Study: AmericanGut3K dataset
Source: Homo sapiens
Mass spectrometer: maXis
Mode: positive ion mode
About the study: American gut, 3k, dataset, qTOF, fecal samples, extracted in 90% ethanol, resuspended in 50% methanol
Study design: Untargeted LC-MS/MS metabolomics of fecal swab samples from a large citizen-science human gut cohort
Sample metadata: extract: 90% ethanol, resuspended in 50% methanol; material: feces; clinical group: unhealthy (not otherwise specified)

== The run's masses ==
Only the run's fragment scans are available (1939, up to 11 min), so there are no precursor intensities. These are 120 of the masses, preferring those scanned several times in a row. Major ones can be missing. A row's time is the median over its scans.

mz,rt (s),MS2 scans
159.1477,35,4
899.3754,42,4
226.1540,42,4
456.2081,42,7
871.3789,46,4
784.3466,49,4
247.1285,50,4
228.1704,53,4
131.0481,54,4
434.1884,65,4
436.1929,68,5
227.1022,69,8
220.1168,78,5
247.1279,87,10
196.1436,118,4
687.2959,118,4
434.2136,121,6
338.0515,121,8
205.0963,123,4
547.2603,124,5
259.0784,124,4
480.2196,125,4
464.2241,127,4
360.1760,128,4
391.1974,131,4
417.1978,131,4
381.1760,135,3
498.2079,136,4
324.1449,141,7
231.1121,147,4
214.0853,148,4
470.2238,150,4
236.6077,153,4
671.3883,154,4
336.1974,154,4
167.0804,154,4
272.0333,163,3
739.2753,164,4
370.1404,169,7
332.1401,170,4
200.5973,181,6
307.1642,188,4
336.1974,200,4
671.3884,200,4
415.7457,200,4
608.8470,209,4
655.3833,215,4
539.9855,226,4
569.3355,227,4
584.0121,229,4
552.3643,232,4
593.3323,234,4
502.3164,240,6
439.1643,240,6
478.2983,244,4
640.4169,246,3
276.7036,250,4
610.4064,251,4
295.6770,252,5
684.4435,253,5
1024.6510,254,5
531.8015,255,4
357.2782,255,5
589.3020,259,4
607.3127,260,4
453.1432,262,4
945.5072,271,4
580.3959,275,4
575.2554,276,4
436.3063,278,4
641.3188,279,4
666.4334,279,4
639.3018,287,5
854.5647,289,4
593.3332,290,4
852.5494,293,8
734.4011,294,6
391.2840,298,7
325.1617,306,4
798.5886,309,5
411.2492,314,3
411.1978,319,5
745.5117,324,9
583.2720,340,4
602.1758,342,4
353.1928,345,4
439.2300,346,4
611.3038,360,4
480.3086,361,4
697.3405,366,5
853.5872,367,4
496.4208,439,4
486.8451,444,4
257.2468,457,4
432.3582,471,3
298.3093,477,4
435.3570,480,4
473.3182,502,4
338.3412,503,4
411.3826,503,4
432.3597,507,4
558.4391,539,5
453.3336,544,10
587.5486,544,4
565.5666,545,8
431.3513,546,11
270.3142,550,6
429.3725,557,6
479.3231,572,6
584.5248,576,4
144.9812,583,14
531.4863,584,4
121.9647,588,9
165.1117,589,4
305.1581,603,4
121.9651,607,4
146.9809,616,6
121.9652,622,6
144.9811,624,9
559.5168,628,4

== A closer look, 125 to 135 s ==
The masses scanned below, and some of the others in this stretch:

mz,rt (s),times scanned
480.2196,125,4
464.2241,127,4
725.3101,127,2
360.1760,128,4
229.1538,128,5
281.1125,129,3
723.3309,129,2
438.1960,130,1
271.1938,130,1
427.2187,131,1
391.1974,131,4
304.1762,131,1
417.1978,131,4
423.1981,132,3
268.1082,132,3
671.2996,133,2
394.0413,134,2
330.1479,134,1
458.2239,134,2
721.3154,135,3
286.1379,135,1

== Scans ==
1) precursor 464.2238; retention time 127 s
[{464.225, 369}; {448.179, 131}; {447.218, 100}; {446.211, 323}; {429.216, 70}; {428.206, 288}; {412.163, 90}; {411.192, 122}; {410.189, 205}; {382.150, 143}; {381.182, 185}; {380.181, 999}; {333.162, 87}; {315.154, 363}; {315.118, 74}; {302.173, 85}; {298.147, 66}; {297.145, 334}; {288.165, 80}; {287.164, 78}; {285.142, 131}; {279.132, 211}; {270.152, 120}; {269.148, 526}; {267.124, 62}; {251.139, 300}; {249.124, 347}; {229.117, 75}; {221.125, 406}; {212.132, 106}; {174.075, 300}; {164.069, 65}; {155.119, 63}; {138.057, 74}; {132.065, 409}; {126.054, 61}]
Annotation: Likely formula C19H33N3O10 ([M+H]+, ion C19H34N3O10+). (p = 0.75).
Peaks:
m/z 126.054 C6H8NO2+
m/z 132.065 C5H10NO3+
m/z 164.069 C9H10NO2+
m/z 174.075 C7H12NO4+
m/z 229.117 C10H17N2O4+
m/z 251.139 C13H19N2O3+
m/z 269.148 C13H21N2O4+
m/z 285.142 C13H21N2O5+
m/z 287.164 C18H23O3+
m/z 297.145 C14H21N2O5+
m/z 302.173 C18H24NO3+
m/z 315.118 C13H19N2O7+
m/z 315.154 C14H23N2O6+
m/z 333.162 C14H25N2O7+
m/z 380.181 C18H26N3O6+
m/z 382.150 C18H24NO8+
m/z 410.189 C19H28N3O7+ (loss of 3 H2O)
m/z 411.192 C16H31N2O10+ (loss of C3H3N)
m/z 446.211 C19H32N3O9+ (loss of H2O)
m/z 464.225 C19H34N3O10+ (precursor)
Ranked candidates for C19H33N3O10 [M+H]+:
0.05 CCC(C)C(NC(=O)CNCC(=O)C(O)C(O)C(O)CO)C(=O)N1CC(O)CC1C(=O)O (in silico)
0.05 CC(C)CC(NC(=O)CNCC(=O)C(O)C(O)C(O)CO)C(=O)N1CC(O)CC1C(=O)O (in silico)
0.90 not listed

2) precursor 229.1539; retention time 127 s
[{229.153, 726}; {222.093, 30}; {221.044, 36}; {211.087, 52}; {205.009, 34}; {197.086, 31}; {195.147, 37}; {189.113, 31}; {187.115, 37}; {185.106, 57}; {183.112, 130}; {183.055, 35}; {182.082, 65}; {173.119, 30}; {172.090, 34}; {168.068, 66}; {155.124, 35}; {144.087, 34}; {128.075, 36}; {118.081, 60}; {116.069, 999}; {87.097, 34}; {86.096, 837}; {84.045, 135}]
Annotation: Likely formula C11H20N2O3 ([M+H]+, ion C11H21N2O3+). (p = 0.93). Class: Carboxylic acids and derivatives.
Peaks:
m/z 84.045 C4H6NO+
m/z 86.096 C5H12N+
m/z 116.069 C5H10NO2+
m/z 183.112 C9H15N2O2+ (loss of C2H6O)
m/z 229.153 C11H21N2O3+ (precursor)
Ranked candidates for C11H20N2O3 [M+H]+:
0.19 H-Ile-Pro-OH, CCC(C)C(N)C(=O)N1CCCC1C(=O)O
0.10 Leucylproline, CC(C)CC(N)C(=O)N1CCCC1C(=O)O
0.71 not listed

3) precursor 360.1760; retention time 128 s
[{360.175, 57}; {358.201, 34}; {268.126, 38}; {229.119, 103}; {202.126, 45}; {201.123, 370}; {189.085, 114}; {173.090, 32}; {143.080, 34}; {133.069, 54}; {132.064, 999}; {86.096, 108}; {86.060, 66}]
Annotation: Likely formula C15H25N3O7 ([M+H]+, ion C15H26N3O7+). (p = 0.99). Class: Carboxylic acids and derivatives.
Peaks:
m/z 86.060 C4H8NO+
m/z 86.096 C5H12N+
m/z 132.064 C5H10NO3+
m/z 189.085 C7H13N2O4+
m/z 201.123 C9H17N2O3+
m/z 229.119 C10H17N2O4+
m/z 360.175 C15H26N3O7+ (precursor)

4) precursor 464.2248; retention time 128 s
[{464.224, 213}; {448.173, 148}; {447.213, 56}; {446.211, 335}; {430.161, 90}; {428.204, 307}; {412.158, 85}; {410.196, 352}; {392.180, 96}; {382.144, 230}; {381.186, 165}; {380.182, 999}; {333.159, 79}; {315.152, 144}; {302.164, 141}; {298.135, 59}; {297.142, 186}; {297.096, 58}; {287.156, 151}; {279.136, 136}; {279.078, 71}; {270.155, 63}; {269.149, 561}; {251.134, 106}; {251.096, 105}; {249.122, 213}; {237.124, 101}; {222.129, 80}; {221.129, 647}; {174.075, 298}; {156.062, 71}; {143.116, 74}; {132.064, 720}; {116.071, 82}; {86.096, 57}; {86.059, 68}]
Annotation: Likely formula C19H33N3O10 ([M+H]+, ion C19H34N3O10+). (p = 0.75).
Peaks:
m/z 86.059 C4H8NO+
m/z 86.096 C5H12N+
m/z 116.071 C5H10NO2+
m/z 132.064 C5H10NO3+
m/z 143.116 C7H15N2O+
m/z 174.075 C7H12NO4+
m/z 221.129 C12H17N2O2+
m/z 237.124 C12H17N2O3+
m/z 249.122 C13H17N2O3+
m/z 269.149 C13H21N2O4+
m/z 287.156 C13H23N2O5+
m/z 297.142 C14H21N2O5+
m/z 315.152 C14H23N2O6+
m/z 380.182 C18H26N3O6+
m/z 392.180 C19H26N3O6+
m/z 410.196 C17H32NO10+ (loss of C2H2N2)
m/z 428.204 C19H30N3O8+ (loss of 2 H2O)
m/z 446.211 C19H32N3O9+ (loss of H2O)
m/z 464.224 C19H34N3O10+ (precursor)
Ranked candidates for C19H33N3O10 [M+H]+:
0.05 CCC(C)C(NC(=O)CNCC(=O)C(O)C(O)C(O)CO)C(=O)N1CC(O)CC1C(=O)O (in silico)
0.05 CC(C)CC(NC(=O)CNCC(=O)C(O)C(O)C(O)CO)C(=O)N1CC(O)CC1C(=O)O (in silico)
0.90 not listed

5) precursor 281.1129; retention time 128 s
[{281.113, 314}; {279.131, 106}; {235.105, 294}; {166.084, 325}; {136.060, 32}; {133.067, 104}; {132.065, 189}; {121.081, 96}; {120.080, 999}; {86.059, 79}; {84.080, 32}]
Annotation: Likely formula C13H16N2O5 ([M+H]+, ion C13H17N2O5+). (p = 0.99).
Peaks:
m/z 86.059 C4H8NO+
m/z 120.080 C8H10N+
m/z 132.065 C5H10NO3+
m/z 166.084 C9H12NO2+
m/z 235.105 C12H15N2O3+ (loss of CH2O2)
m/z 281.113 C13H17N2O5+ (precursor)
Ranked candidates for C13H16N2O5 [M+H]+:
0.09 H-phe-asp-oh, NC(Cc1ccccc1)C(=O)NC(CC(=O)O)C(=O)O
0.07 Asp-Phe, NC(CC(=O)O)C(=O)NC(Cc1ccccc1)C(=O)O
0.06 beta-aspartyl-phenylalanine, NC(CC(=O)NC(Cc1ccccc1)C(=O)O)C(=O)O
0.78 not listed

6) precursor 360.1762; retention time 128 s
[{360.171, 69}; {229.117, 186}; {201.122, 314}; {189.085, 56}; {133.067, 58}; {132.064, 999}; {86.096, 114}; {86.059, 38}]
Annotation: Likely formula C15H25N3O7 ([M+H]+, ion C15H26N3O7+). (p = 1.00). Class: Carboxylic acids and derivatives.
Peaks:
m/z 86.096 C5H12N+
m/z 132.064 C5H10NO3+
m/z 189.085 C7H13N2O4+
m/z 201.122 C9H17N2O3+
m/z 229.117 C10H17N2O4+
m/z 360.171 C15H26N3O7+ (precursor)

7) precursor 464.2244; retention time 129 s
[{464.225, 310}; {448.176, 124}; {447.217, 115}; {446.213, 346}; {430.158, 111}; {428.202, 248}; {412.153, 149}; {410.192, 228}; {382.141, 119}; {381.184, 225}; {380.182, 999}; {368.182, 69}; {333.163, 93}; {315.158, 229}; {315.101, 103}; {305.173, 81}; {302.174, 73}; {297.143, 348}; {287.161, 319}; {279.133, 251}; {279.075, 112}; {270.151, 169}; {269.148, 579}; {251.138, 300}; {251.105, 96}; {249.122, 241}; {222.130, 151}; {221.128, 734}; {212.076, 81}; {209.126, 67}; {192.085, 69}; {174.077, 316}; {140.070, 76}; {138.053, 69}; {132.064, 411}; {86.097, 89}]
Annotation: Likely formula C19H33N3O10 ([M+H]+, ion C19H34N3O10+). (p = 0.75).
Peaks:
m/z 86.097 C5H12N+
m/z 132.064 C5H10NO3+
m/z 138.053 C7H8NO2+
m/z 140.070 C7H10NO2+
m/z 174.077 C7H12NO4+
m/z 192.085 C7H14NO5+
m/z 209.126 C11H17N2O2+
m/z 212.076 C6H14NO7+
m/z 221.128 C12H17N2O2+
m/z 249.122 C13H17N2O3+
m/z 251.105 C17H15O2+
m/z 251.138 C13H19N2O3+
m/z 269.148 C13H21N2O4+
m/z 297.143 C14H21N2O5+
m/z 302.174 C18H24NO3+
m/z 305.173 C18H25O4+
m/z 315.101 C9H19N2O10+
m/z 333.163 C14H25N2O7+
m/z 368.182 C17H26N3O6+
m/z 380.182 C18H26N3O6+
m/z 382.141 C13H24N3O10+ (loss of C6H10)
m/z 410.192 C19H28N3O7+ (loss of 3 H2O)
m/z 428.202 C19H30N3O8+ (loss of 2 H2O)
m/z 446.213 C19H32N3O9+ (loss of H2O)
m/z 464.225 C19H34N3O10+ (precursor)
Ranked candidates for C19H33N3O10 [M+H]+:
0.05 CCC(C)C(NC(=O)CNCC(=O)C(O)C(O)C(O)CO)C(=O)N1CC(O)CC1C(=O)O (in silico)
0.05 CC(C)CC(NC(=O)CNCC(=O)C(O)C(O)C(O)CO)C(=O)N1CC(O)CC1C(=O)O (in silico)
0.90 not listed

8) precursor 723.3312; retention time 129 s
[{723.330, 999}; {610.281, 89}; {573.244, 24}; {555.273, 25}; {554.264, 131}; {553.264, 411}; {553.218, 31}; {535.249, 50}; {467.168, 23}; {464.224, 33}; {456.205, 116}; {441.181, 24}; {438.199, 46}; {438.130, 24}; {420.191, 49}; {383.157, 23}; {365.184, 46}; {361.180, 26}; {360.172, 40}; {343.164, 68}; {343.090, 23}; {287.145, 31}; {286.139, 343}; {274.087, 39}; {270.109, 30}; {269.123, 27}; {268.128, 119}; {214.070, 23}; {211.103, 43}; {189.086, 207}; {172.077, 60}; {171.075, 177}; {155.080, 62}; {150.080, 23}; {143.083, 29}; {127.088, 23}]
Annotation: Tentative composition C31H47N8O12+. (p = 0.61).
Peaks:
m/z 143.083 C11H11+
m/z 155.080 C7H11N2O2+
m/z 171.075 C7H11N2O3+
m/z 438.130 C15H24N3O12+
m/z 723.330 C31H47N8O12+ (precursor)
Ranked candidates for C31H46N8O12 [M+H]+:
0.11 O=C(O)CNC(=O)C1CC(O)CN1C(=O)C1CCCN1C(=O)CNC(=O)C1CC(O)CN1C(=O)C1CCCN1C(=O)CNC(=O)C1CC(O)CN1 (in silico)
0.89 not listed

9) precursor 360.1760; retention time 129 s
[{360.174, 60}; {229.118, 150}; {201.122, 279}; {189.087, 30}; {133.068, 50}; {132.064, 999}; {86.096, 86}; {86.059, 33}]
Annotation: Likely formula C15H25N3O7 ([M+H]+, ion C15H26N3O7+). (p = 1.00).
Peaks:
m/z 86.096 C5H12N+
m/z 132.064 C5H10NO3+
m/z 201.122 C9H17N2O3+
m/z 229.118 C10H17N2O4+
m/z 360.174 C15H26N3O7+ (precursor)

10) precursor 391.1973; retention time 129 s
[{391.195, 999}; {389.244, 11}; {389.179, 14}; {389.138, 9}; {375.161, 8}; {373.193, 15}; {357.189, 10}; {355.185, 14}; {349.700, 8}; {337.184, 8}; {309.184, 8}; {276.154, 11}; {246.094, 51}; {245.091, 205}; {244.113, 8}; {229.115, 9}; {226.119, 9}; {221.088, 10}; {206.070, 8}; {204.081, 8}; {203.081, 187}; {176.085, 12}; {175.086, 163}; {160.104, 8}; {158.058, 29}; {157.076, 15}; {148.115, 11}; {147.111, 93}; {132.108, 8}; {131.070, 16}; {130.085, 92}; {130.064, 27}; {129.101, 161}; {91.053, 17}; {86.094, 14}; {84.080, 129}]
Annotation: Likely formula C19H26N4O5 ([M+H]+, ion C19H27N4O5+). (p = 0.95).
Peaks:
m/z 84.080 C5H10N+
m/z 91.053 C7H7+
m/z 129.101 C6H13N2O+
m/z 130.064 C9H8N+
m/z 130.085 C6H12NO2+
m/z 131.070 C6H11O3+
m/z 147.111 C6H15N2O2+
m/z 157.076 C10H9N2+
m/z 175.086 C10H11N2O+
m/z 203.081 C11H11N2O2+
m/z 204.081 C15H10N+
m/z 221.088 C6H13N4O5+
m/z 229.115 C10H17N2O4+
m/z 245.091 C13H13N2O3+
m/z 276.154 C11H22N3O5+
m/z 375.161 C18H23N4O5+ (loss of CH4)
m/z 391.195 C19H27N4O5+ (precursor)
Ranked candidates for C19H26N4O5 [M+H]+:
0.19 NCCCCC(NC(=O)CC1NC(=O)C(Cc2ccccc2)NC1=O)C(=O)O (in silico)
0.81 not listed

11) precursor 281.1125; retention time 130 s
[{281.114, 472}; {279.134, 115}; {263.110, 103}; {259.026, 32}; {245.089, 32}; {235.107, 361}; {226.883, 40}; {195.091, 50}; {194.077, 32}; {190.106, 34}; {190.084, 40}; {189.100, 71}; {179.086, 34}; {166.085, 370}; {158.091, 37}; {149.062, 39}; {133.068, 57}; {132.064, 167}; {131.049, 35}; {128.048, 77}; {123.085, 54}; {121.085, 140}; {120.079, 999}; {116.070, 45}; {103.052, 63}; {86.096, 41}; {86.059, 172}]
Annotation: Likely formula C13H16N2O5 ([M+H]+, ion C13H17N2O5+). (p = 0.99).
Peaks:
m/z 86.059 C4H8NO+
m/z 86.096 C5H12N+
m/z 116.070 C5H10NO2+
m/z 120.079 C8H10N+
m/z 128.048 C9H6N+
m/z 132.064 C5H10NO3+
m/z 166.085 C9H12NO2+
m/z 189.100 C11H13N2O+ (loss of C2H4O4)
m/z 190.084 C11H12NO2+ (loss of C2H5NO3)
m/z 235.107 C12H15N2O3+ (loss of CH2O2)
m/z 281.114 C13H17N2O5+ (precursor)
Ranked candidates for C13H16N2O5 [M+H]+:
0.24 beta-aspartyl-phenylalanine, NC(CC(=O)NC(Cc1ccccc1)C(=O)O)C(=O)O
0.05 Asp-Phe, NC(CC(=O)O)C(=O)NC(Cc1ccccc1)C(=O)O
0.04 H-phe-asp-oh, NC(Cc1ccccc1)C(=O)NC(CC(=O)O)C(=O)O
0.67 not listed

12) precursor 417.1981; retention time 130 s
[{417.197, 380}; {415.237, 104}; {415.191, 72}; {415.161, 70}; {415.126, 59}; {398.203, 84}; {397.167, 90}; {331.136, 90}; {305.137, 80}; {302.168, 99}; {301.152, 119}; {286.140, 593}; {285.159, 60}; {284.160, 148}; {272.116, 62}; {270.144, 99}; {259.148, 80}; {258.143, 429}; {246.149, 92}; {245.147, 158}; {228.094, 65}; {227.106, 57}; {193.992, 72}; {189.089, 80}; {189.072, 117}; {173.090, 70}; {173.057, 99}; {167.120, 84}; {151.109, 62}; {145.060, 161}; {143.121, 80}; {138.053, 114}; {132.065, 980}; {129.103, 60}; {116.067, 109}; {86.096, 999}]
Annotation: Tentative composition C17H29N4O8+. (p = 0.58).
Peaks:
m/z 86.096 C5H12N+
m/z 129.103 C6H13N2O+
m/z 132.065 C5H10NO3+
m/z 138.053 C7H8NO2+
m/z 145.060 C5H9N2O3+
m/z 173.090 C7H13N2O3+
m/z 189.089 C12H13O2+
m/z 193.992 C4H4NO8+
m/z 227.106 C15H15O2+
m/z 245.147 C11H21N2O4+
m/z 246.149 C15H20NO2+
m/z 258.143 C11H20N3O4+
m/z 270.144 C12H20N3O4+
m/z 284.160 C13H22N3O4+
m/z 302.168 C13H24N3O5+
m/z 417.197 C17H29N4O8+ (precursor)
Ranked candidates for C17H28N4O8 [M+H]+:
0.20 CCC(C)C(NC(=O)C(CC(=O)O)NC(=O)CN)C(=O)N1CC(O)CC1C(=O)O (in silico)
0.80 not listed

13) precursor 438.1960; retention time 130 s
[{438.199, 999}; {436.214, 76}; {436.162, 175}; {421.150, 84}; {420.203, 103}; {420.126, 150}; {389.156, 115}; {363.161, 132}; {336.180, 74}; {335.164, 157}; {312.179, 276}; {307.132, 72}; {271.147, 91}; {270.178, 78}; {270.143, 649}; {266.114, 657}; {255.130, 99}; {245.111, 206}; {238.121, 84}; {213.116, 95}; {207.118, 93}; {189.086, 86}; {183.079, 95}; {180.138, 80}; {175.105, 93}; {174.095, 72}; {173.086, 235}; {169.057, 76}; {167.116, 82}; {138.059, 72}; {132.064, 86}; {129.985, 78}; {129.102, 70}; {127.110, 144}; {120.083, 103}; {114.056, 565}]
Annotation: Likely formula C19H27N5O7 ([M+H]+, ion C19H28N5O7+). This scan alone may not settle the call. (p = 0.74).
Peaks:
m/z 114.056 C5H8NO2+
m/z 129.102 C6H13N2O+
m/z 132.064 C5H10NO3+
m/z 167.116 C9H15N2O+
m/z 180.138 C11H18NO+
m/z 183.079 C13H11O+
m/z 189.086 C7H13N2O4+
m/z 238.121 C16H16NO+
m/z 270.143 C12H20N3O4+
m/z 438.199 C19H28N5O7+ (precursor)
Ranked candidates for C19H27N5O7 [M+H]+:
0.14 O=C(O)CNC(=O)C1CCCN1C(=O)C1CCCN1C(=O)CNC(=O)C1CCC(=O)N1 (in silico)
0.86 not listed

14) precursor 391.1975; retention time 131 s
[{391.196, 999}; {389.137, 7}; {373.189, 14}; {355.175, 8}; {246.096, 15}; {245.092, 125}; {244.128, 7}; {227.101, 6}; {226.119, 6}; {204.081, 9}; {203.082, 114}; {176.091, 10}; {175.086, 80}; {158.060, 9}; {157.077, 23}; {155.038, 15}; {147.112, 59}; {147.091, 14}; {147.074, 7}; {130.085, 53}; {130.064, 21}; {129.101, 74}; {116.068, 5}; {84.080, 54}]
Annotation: Likely formula C19H26N4O5 ([M+H]+, ion C19H27N4O5+). (p = 0.97). Class: Carboxylic acids and derivatives.
Peaks:
m/z 84.080 C5H10N+
m/z 129.101 C6H13N2O+
m/z 130.064 C9H8N+
m/z 130.085 C6H12NO2+
m/z 147.091 C9H11N2+
m/z 147.112 C6H15N2O2+
m/z 158.060 C10H8NO+
m/z 175.086 C10H11N2O+
m/z 203.082 C11H11N2O2+
m/z 204.081 C15H10N+
m/z 227.101 C10H15N2O4+
m/z 244.128 C10H18N3O4+
m/z 245.092 C13H13N2O3+
m/z 355.175 C19H23N4O3+ (loss of 2 H2O)
m/z 391.196 C19H27N4O5+ (precursor)
Ranked candidates for C19H26N4O5 [M+H]+:
0.19 NCCCCC(NC(=O)CC1NC(=O)C(Cc2ccccc2)NC1=O)C(=O)O (in silico)
0.81 not listed

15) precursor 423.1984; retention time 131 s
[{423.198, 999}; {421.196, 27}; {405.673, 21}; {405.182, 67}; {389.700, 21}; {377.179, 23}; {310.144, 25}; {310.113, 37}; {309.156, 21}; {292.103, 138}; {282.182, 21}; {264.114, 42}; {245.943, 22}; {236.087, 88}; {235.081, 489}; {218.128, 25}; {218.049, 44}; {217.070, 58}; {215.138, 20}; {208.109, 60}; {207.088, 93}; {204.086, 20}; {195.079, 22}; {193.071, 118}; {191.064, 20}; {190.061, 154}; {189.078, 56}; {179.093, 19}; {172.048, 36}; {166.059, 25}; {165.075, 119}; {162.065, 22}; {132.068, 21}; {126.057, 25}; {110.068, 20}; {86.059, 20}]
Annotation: Tentative composition C18H27N6O6+. (p = 0.68).
Peaks:
m/z 86.059 C4H8NO+
m/z 162.065 C8H8N3O+
m/z 165.075 C6H13O5+
m/z 190.061 C9H8N3O2+
m/z 195.079 C14H11O+
m/z 208.109 C15H14N+
m/z 215.138 C10H19N2O3+
m/z 218.128 C12H16N3O+
m/z 235.081 C10H11N4O3+
m/z 264.114 C16H14N3O+
m/z 292.103 C12H14N5O4+
m/z 309.156 C14H21N4O4+
m/z 310.113 C12H16N5O5+
m/z 405.182 C18H25N6O5+ (loss of H2O)
m/z 423.198 C18H27N6O6+ (precursor)

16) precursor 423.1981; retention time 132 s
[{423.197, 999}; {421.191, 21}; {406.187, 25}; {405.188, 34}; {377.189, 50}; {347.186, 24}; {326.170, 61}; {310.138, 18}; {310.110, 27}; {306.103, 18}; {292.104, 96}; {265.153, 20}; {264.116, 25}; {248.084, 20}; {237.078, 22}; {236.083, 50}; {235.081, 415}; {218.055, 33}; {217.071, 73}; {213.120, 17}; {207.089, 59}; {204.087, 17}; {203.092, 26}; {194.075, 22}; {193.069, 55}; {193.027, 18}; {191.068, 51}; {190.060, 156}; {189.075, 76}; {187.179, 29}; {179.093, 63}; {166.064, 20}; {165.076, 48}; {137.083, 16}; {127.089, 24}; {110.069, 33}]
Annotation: Tentative composition C18H27N6O6+. (p = 0.68).
Peaks:
m/z 110.069 C5H8N3+
m/z 166.064 C12H8N+
m/z 187.179 C10H23N2O+
m/z 190.060 C9H8N3O2+
m/z 207.089 C14H11N2+
m/z 218.055 C10H8N3O3+
m/z 235.081 C10H11N4O3+
m/z 265.153 C14H21N2O3+
m/z 292.104 C12H14N5O4+
m/z 310.138 C14H20N3O5+
m/z 326.170 C15H24N3O5+ (loss of C3H3N3O)
m/z 377.189 C17H25N6O4+ (loss of CH2O2)
m/z 405.188 C18H25N6O5+ (loss of H2O)

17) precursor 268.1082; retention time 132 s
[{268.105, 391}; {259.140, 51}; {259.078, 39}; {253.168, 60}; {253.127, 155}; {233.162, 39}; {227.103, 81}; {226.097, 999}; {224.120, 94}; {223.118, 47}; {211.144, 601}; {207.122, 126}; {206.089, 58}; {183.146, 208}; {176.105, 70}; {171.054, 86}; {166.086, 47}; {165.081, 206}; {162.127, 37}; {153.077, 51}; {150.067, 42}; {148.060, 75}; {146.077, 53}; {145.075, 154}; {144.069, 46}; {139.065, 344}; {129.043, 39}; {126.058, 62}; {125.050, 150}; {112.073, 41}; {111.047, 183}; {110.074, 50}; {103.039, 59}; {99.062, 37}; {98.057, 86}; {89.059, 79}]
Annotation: [M+H]+ of C12H14FN3O3; best candidate, uncertain: CC(=O)NCC1CN(c2ccc(N)c(F)c2)C(=O)O1. (p = 0.68).
Peaks:
m/z 103.039 C4H7O3+
m/z 125.050 C6H6FN2+
m/z 139.065 C7H8FN2+
m/z 150.067 C4H9FN3O2+
m/z 165.081 C9H10FN2+
m/z 176.105 C11H14NO+ (loss of CHFN2O2)
m/z 226.097 C10H13FN3O2+ (loss of C2H2O)
m/z 268.105 C12H15FN3O3+ (precursor)
Ranked candidates for C12H14FN3O3 [M+H]+:
0.68 CC(=O)NCC1CN(c2ccc(N)c(F)c2)C(=O)O1
0.32 not listed

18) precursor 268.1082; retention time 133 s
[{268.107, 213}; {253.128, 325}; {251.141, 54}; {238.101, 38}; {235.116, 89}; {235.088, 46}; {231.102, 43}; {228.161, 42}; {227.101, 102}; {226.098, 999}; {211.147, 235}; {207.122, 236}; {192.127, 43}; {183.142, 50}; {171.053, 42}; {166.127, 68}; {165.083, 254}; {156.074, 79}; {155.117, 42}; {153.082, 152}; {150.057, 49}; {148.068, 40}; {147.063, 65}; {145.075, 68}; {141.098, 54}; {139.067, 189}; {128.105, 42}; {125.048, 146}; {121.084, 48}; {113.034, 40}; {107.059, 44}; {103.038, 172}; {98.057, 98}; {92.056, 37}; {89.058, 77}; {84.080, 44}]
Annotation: [M+H]+ of C12H14FN3O3; best candidate, uncertain: CC(=O)NCC1CN(c2ccc(N)c(F)c2)C(=O)O1. This scan alone may not settle the call. (p = 0.62).
Peaks:
m/z 84.080 C5H10N+
m/z 103.038 C4H7O3+
m/z 107.059 C6H7N2+
m/z 139.067 C7H8FN2+
m/z 150.057 C5H9FNO3+
m/z 153.082 C8H10FN2+
m/z 165.083 C9H10FN2+
m/z 171.053 C10H7N2O+
m/z 226.098 C10H13FN3O2+ (loss of C2H2O)
m/z 268.107 C12H15FN3O3+ (precursor)
Ranked candidates for C12H14FN3O3 [M+H]+:
0.62 CC(=O)NCC1CN(c2ccc(N)c(F)c2)C(=O)O1
0.38 not listed

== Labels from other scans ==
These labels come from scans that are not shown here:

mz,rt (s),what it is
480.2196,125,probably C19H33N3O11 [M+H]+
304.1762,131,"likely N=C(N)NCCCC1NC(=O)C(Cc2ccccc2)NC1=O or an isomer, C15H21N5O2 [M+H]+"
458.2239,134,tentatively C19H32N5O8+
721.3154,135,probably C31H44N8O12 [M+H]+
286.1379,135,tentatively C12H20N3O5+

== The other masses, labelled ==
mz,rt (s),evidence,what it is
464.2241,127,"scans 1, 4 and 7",probably C19H33N3O10 [M+H]+
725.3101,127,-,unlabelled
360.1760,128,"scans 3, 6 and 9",probably C15H25N3O7 [M+H]+
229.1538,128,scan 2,probably C11H20N2O3 [M+H]+
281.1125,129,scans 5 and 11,probably C13H16N2O5 [M+H]+
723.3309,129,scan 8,tentatively C31H47N8O12+
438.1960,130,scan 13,probably C19H27N5O7 [M+H]+
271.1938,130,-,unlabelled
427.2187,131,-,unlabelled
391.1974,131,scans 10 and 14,probably C19H26N4O5 [M+H]+
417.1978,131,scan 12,tentatively C17H29N4O8+
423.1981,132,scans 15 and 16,tentatively C18H27N6O6+
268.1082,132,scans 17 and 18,"tentatively CC(=O)NCC1CN(c2ccc(N)c(F)c2)C(=O)O1, C12H14FN3O3 [M+H]+"
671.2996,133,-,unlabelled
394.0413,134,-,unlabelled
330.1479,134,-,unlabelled